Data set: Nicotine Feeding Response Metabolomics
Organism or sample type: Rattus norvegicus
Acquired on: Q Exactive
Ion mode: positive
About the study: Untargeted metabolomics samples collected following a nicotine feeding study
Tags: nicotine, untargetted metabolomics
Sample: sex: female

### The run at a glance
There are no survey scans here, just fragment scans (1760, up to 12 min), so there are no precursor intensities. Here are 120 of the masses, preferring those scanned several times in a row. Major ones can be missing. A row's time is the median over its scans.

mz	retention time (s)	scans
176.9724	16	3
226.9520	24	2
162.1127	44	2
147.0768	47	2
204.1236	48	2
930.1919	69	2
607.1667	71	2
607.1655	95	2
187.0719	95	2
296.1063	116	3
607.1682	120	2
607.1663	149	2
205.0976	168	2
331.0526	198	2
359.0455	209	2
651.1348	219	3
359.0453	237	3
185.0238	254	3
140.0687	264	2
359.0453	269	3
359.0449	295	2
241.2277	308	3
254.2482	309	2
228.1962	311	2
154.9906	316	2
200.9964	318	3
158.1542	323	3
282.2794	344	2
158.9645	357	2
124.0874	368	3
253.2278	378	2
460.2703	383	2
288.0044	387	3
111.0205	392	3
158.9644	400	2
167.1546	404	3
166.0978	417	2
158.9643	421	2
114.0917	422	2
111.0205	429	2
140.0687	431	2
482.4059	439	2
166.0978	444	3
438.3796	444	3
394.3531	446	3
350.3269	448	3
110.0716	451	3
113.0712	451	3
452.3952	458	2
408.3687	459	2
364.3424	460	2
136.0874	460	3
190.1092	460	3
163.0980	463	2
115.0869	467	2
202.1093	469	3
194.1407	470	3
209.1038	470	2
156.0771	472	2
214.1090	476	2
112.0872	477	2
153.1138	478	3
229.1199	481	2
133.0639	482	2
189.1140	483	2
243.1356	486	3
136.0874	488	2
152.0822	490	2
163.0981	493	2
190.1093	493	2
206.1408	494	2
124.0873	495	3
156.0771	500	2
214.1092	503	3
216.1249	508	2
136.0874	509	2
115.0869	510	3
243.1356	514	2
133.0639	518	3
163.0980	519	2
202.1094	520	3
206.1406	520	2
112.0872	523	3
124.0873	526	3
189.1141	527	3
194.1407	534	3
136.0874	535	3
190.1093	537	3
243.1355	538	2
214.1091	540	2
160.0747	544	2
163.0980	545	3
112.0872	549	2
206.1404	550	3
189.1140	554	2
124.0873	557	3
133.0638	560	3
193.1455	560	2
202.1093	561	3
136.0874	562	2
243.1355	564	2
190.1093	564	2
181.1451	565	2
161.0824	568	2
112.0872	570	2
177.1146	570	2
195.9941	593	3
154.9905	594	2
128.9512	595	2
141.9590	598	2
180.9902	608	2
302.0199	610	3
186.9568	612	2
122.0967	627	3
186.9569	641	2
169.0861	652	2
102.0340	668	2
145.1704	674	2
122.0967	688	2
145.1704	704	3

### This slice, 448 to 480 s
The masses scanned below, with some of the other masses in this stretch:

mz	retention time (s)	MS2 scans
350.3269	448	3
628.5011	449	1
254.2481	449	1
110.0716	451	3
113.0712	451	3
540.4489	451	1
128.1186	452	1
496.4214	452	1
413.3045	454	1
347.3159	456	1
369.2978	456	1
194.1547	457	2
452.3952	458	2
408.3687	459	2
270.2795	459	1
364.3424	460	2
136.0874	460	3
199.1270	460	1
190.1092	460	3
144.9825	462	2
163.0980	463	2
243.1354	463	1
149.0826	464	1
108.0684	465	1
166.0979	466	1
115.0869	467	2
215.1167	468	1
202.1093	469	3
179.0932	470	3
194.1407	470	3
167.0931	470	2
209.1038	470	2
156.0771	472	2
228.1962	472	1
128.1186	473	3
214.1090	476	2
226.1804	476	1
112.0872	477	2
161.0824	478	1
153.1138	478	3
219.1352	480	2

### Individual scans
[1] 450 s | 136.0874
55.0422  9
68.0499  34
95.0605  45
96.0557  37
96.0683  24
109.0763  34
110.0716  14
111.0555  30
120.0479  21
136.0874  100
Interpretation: The ion is C7H10N3+.
Peak formulas, by exact mass: 68.0499 = C4H6N+ (loss of C3H4N2) | 95.0605 = C5H7N2+ (loss of C2H3N) | 96.0557 = C4H6N3+ (loss of C3H4) | 109.0763 = C6H9N2+ (loss of HCN) | 110.0716 = C5H8N3+ (loss of C2H2) | 136.0874 = precursor

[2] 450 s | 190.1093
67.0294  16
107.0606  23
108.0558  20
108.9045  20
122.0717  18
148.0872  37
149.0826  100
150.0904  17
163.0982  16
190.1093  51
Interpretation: The ion is C9H12N5+.
Peak formulas, by exact mass: 67.0294 = C3H3N2+ | 107.0606 = C6H7N2+ (loss of C3H5N3) | 108.0558 = C5H6N3+ (loss of C4H6N2) | 122.0717 = C6H8N3+ (loss of C3H4N2) | 148.0872 = C8H10N3+ (loss of CH2N2) | 149.0826 = C7H9N4+ (loss of C2H3N) | 150.0904 = C7H10N4+• | 163.0982 = C8H11N4+ (loss of HCN) | 190.1093 = precursor

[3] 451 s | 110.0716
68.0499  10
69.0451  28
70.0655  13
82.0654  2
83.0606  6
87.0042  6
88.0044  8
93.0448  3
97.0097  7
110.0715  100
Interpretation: The ion is C5H8N3+.
Peak formulas, by exact mass: 68.0499 = C4H6N+ (loss of CH2N2) | 69.0451 = C3H5N2+ (loss of C2H3N) | 70.0655 = C4H8N+ (loss of CN2) | 83.0606 = C4H7N2+ (loss of HCN) | 93.0448 = C5H5N2+ (loss of NH3) | 110.0715 = precursor

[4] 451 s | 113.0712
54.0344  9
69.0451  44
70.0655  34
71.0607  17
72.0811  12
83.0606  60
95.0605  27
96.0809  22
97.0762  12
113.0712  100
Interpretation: Likely formula C5H8N2O ([M+H]+, ion C5H9N2O+).
Peak formulas, by exact mass: 54.0344 = C3H4N+ (loss of C2H5NO) | 69.0451 = C3H5N2+ (loss of C2H4O) | 70.0655 = C4H8N+ (loss of HNCO) | 71.0607 = C3H7N2+ (loss of C2H2O) | 83.0606 = C4H7N2+ (loss of CH2O) | 95.0605 = C5H7N2+ (loss of H2O) | 113.0712 = precursor

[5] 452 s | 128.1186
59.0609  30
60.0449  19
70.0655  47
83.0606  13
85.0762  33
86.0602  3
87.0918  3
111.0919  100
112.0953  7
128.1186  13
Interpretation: The ion is C6H14N3+.
Possible structures for C6H13N3 [M+H]+ (probability): 2-(2-methyl-4,5-dihydroimidazol-1-yl)ethanamine, CC1=NCCN1CCN: 0.10 | not listed: 0.90
Peak formulas, by exact mass: 59.0609 = C2H7N2+ (loss of C4H7N) | 70.0655 = C4H8N+ (loss of C2H6N2) | 83.0606 = C4H7N2+ (loss of C2H7N) | 85.0762 = C4H9N2+ (loss of C2H5N) | 111.0919 = C6H11N2+ (loss of NH3) | 128.1186 = precursor

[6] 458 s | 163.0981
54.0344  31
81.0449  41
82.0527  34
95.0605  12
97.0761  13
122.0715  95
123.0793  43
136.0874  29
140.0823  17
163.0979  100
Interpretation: The ion is C8H11N4+.
Peak formulas, by exact mass: 54.0344 = C3H4N+ | 81.0449 = C4H5N2+ (loss of C4H6N2) | 95.0605 = C5H7N2+ (loss of C3H4N2) | 97.0761 = C5H9N2+ (loss of C3H2N2) | 122.0715 = C6H8N3+ (loss of C2H3N) | 123.0793 = C6H9N3+• | 136.0874 = C7H10N3+ (loss of HCN) | 163.0979 = precursor

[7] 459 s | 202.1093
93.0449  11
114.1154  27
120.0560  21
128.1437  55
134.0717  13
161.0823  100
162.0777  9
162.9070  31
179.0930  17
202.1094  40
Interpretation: The ion is C10H12N5+.
Peak formulas, by exact mass: 93.0449 = C5H5N2+ | 120.0560 = C6H6N3+ (loss of C4H6N2) | 134.0717 = C7H8N3+ (loss of C3H4N2) | 161.0823 = C8H9N4+ (loss of C2H3N) | 162.0777 = C7H8N5+ (loss of C3H4) | 202.1094 = precursor

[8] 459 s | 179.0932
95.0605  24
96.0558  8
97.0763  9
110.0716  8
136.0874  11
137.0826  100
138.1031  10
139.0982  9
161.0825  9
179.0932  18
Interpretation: The ion is C8H11N4O+.
Peak formulas, by exact mass: 95.0605 = C5H7N2+ (loss of C3H4N2O) | 96.0558 = C4H6N3+ (loss of C4H5NO) | 97.0763 = C5H9N2+ (loss of C3H2N2O) | 110.0716 = C5H8N3+ (loss of C3H3NO) | 136.0874 = C7H10N3+ (loss of HNCO) | 137.0826 = C6H9N4+ (loss of C2H2O) | 161.0825 = C8H9N4+ (loss of H2O) | 179.0932 = precursor

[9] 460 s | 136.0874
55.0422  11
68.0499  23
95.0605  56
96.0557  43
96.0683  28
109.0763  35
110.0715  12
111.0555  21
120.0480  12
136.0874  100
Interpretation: The ion is C7H10N3+.
Peak formulas, by exact mass: 68.0499 = C4H6N+ (loss of C3H4N2) | 95.0605 = C5H7N2+ (loss of C2H3N) | 96.0557 = C4H6N3+ (loss of C3H4) | 109.0763 = C6H9N2+ (loss of HCN) | 110.0715 = C5H8N3+ (loss of C2H2) | 136.0874 = precursor

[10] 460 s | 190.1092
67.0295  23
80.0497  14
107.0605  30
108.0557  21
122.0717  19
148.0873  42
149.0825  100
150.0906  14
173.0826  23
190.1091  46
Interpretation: The ion is C9H12N5+.
Peak formulas, by exact mass: 67.0295 = C3H3N2+ | 80.0497 = C5H6N+ | 107.0605 = C6H7N2+ (loss of C3H5N3) | 108.0557 = C5H6N3+ (loss of C4H6N2) | 122.0717 = C6H8N3+ (loss of C3H4N2) | 148.0873 = C8H10N3+ (loss of CH2N2) | 149.0825 = C7H9N4+ (loss of C2H3N) | 150.0906 = C7H10N4+• | 173.0826 = C9H9N4+ (loss of NH3) | 190.1091 = precursor

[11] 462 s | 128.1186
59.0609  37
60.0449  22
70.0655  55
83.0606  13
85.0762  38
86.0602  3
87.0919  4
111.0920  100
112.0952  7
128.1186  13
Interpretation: The ion is C6H14N3+.
Possible structures for C6H13N3 [M+H]+ (probability): 2-(2-methyl-4,5-dihydroimidazol-1-yl)ethanamine, CC1=NCCN1CCN: 0.10 | not listed: 0.90
Peak formulas, by exact mass: 59.0609 = C2H7N2+ (loss of C4H7N) | 70.0655 = C4H8N+ (loss of C2H6N2) | 83.0606 = C4H7N2+ (loss of C2H7N) | 85.0762 = C4H9N2+ (loss of C2H5N) | 111.0920 = C6H11N2+ (loss of NH3) | 128.1186 = precursor

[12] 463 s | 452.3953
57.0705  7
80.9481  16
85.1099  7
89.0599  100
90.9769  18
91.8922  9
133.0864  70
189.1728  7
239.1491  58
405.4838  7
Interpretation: Likely formula C24H50O6 ([M+NH4]+, ion C24H54NO6+). Class: Organooxygen compounds.
Possible structures for C24H50O6 [M+NH4]+ (probability): CCCCCCCCCCCCCCOCCOCCOCCOCCOCCO: 0.44 | not listed: 0.56
Peak formulas, by exact mass: 57.0705 = C4H9+ | 239.1491 = C10H23O6+

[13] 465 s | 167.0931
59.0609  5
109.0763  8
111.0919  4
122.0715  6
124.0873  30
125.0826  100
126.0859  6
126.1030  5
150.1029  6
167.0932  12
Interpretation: The ion is C7H11N4O+. Class: Organonitrogen compounds.
Peak formulas, by exact mass: 59.0609 = C2H7N2+ | 109.0763 = C6H9N2+ (loss of CH2N2O) | 122.0715 = C6H8N3+ (loss of CH3NO) | 124.0873 = C6H10N3+ (loss of HNCO) | 125.0826 = C5H9N4+ (loss of C2H2O) | 167.0932 = precursor

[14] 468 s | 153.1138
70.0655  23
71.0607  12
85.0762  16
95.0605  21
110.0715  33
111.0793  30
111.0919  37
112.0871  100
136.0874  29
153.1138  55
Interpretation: The ion is C7H13N4+.
Peak formulas, by exact mass: 70.0655 = C4H8N+ (loss of C3H5N3) | 71.0607 = C3H7N2+ (loss of C4H6N2) | 85.0762 = C4H9N2+ (loss of C3H4N2) | 95.0605 = C5H7N2+ (loss of C2H6N2) | 110.0715 = C5H8N3+ (loss of C2H5N) | 111.0919 = C6H11N2+ (loss of CH2N2) | 112.0871 = C5H10N3+ (loss of C2H3N) | 136.0874 = C7H10N3+ (loss of NH3) | 153.1138 = precursor

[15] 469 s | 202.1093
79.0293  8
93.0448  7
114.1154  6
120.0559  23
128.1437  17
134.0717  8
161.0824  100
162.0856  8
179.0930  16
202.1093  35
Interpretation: The ion is C10H12N5+.
Peak formulas, by exact mass: 79.0293 = C4H3N2+ | 93.0448 = C5H5N2+ | 120.0559 = C6H6N3+ (loss of C4H6N2) | 134.0717 = C7H8N3+ (loss of C3H4N2) | 161.0824 = C8H9N4+ (loss of C2H3N) | 202.1093 = precursor

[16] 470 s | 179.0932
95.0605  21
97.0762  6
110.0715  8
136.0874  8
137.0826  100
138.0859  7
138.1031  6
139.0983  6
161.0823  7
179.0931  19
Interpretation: The ion is C8H11N4O+.
Peak formulas, by exact mass: 95.0605 = C5H7N2+ (loss of C3H4N2O) | 97.0762 = C5H9N2+ (loss of C3H2N2O) | 110.0715 = C5H8N3+ (loss of C3H3NO) | 136.0874 = C7H10N3+ (loss of HNCO) | 137.0826 = C6H9N4+ (loss of C2H2O) | 161.0823 = C8H9N4+ (loss of H2O) | 179.0931 = precursor

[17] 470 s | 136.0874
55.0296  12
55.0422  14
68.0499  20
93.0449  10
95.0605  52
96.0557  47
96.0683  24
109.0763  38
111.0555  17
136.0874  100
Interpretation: The ion is C7H10N3+.
Peak formulas, by exact mass: 55.0296 = C2H3N2+ (loss of C5H7N) | 68.0499 = C4H6N+ (loss of C3H4N2) | 93.0449 = C5H5N2+ (loss of C2H5N) | 95.0605 = C5H7N2+ (loss of C2H3N) | 96.0557 = C4H6N3+ (loss of C3H4) | 109.0763 = C6H9N2+ (loss of HCN) | 136.0874 = precursor

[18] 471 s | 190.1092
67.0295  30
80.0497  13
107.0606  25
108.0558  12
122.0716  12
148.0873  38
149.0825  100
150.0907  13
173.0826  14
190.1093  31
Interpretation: The ion is C9H12N5+.
Peak formulas, by exact mass: 67.0295 = C3H3N2+ | 80.0497 = C5H6N+ | 107.0606 = C6H7N2+ (loss of C3H5N3) | 108.0558 = C5H6N3+ (loss of C4H6N2) | 122.0716 = C6H8N3+ (loss of C3H4N2) | 148.0873 = C8H10N3+ (loss of CH2N2) | 149.0825 = C7H9N4+ (loss of C2H3N) | 150.0907 = C7H10N4+• | 173.0826 = C9H9N4+ (loss of NH3) | 190.1093 = precursor

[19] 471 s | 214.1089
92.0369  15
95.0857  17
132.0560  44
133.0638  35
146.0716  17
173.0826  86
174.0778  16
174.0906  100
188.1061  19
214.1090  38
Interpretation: The ion is C11H12N5+.
Peak formulas, by exact mass: 92.0369 = C5H4N2+• | 132.0560 = C7H6N3+ (loss of C4H6N2) | 133.0638 = C7H7N3+• | 146.0716 = C8H8N3+ (loss of C3H4N2) | 173.0826 = C9H9N4+ (loss of C2H3N) | 174.0778 = C8H8N5+ (loss of C3H4) | 174.0906 = C9H10N4+• | 188.1061 = C10H12N4+• | 214.1090 = precursor

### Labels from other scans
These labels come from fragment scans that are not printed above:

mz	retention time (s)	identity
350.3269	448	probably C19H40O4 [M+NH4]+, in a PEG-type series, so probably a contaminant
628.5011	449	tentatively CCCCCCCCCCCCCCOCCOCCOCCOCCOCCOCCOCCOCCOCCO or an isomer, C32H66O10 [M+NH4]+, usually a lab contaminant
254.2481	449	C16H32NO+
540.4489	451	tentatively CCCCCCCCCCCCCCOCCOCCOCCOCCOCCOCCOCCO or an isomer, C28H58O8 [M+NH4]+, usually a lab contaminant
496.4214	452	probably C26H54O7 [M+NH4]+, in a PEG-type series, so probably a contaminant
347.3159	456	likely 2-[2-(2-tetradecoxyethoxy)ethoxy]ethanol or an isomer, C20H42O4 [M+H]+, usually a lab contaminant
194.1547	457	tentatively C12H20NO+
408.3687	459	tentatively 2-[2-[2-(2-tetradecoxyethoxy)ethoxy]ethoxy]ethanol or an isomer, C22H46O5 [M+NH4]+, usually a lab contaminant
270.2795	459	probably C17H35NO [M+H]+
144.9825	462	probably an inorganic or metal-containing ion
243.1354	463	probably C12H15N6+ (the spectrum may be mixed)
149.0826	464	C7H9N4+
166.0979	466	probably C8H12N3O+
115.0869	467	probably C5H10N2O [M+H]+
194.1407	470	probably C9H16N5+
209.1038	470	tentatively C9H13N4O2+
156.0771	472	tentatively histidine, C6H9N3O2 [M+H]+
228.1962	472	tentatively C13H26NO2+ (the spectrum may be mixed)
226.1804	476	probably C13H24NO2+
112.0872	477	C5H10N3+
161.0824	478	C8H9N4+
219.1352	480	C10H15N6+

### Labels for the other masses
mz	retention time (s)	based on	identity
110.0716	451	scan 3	C5H8N3+
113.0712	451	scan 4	probably C5H8N2O [M+H]+
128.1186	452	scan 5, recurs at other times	C6H14N3+ (perhaps background, or a peak's tail)
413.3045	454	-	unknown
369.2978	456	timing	probably [M+Na]+ of the molecule that gives 347.3159 (likely 2-[2-(2-tetradecoxyethoxy)ethoxy]ethanol or an isomer), usually a lab contaminant
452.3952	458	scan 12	probably C24H50O6 [M+NH4]+, in a PEG-type series, so probably a contaminant
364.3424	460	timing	probably [M+NH4]+ of the molecule that gives 347.3159 (likely 2-[2-(2-tetradecoxyethoxy)ethoxy]ethanol or an isomer), usually a lab contaminant
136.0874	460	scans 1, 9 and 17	C7H10N3+
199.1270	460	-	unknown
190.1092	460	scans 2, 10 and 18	C9H12N5+
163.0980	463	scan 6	C8H11N4+
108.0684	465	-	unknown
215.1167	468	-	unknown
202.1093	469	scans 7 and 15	C10H12N5+
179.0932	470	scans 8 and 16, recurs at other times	C8H11N4O+ (perhaps background, or a peak's tail)
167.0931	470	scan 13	C7H11N4O+
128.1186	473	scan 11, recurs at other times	C6H14N3+ (perhaps background, or a peak's tail)
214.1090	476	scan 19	C11H12N5+
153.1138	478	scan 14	C7H13N4+

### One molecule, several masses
- At 456 s, 3 masses probably come from one molecule, likely 2-[2-(2-tetradecoxyethoxy)ethoxy]ethanol or an isomer (C20H42O4), usually a lab contaminant: 347.3159 [M+H]+, 369.2978 [M+Na]+ and 364.3424 [M+NH4]+.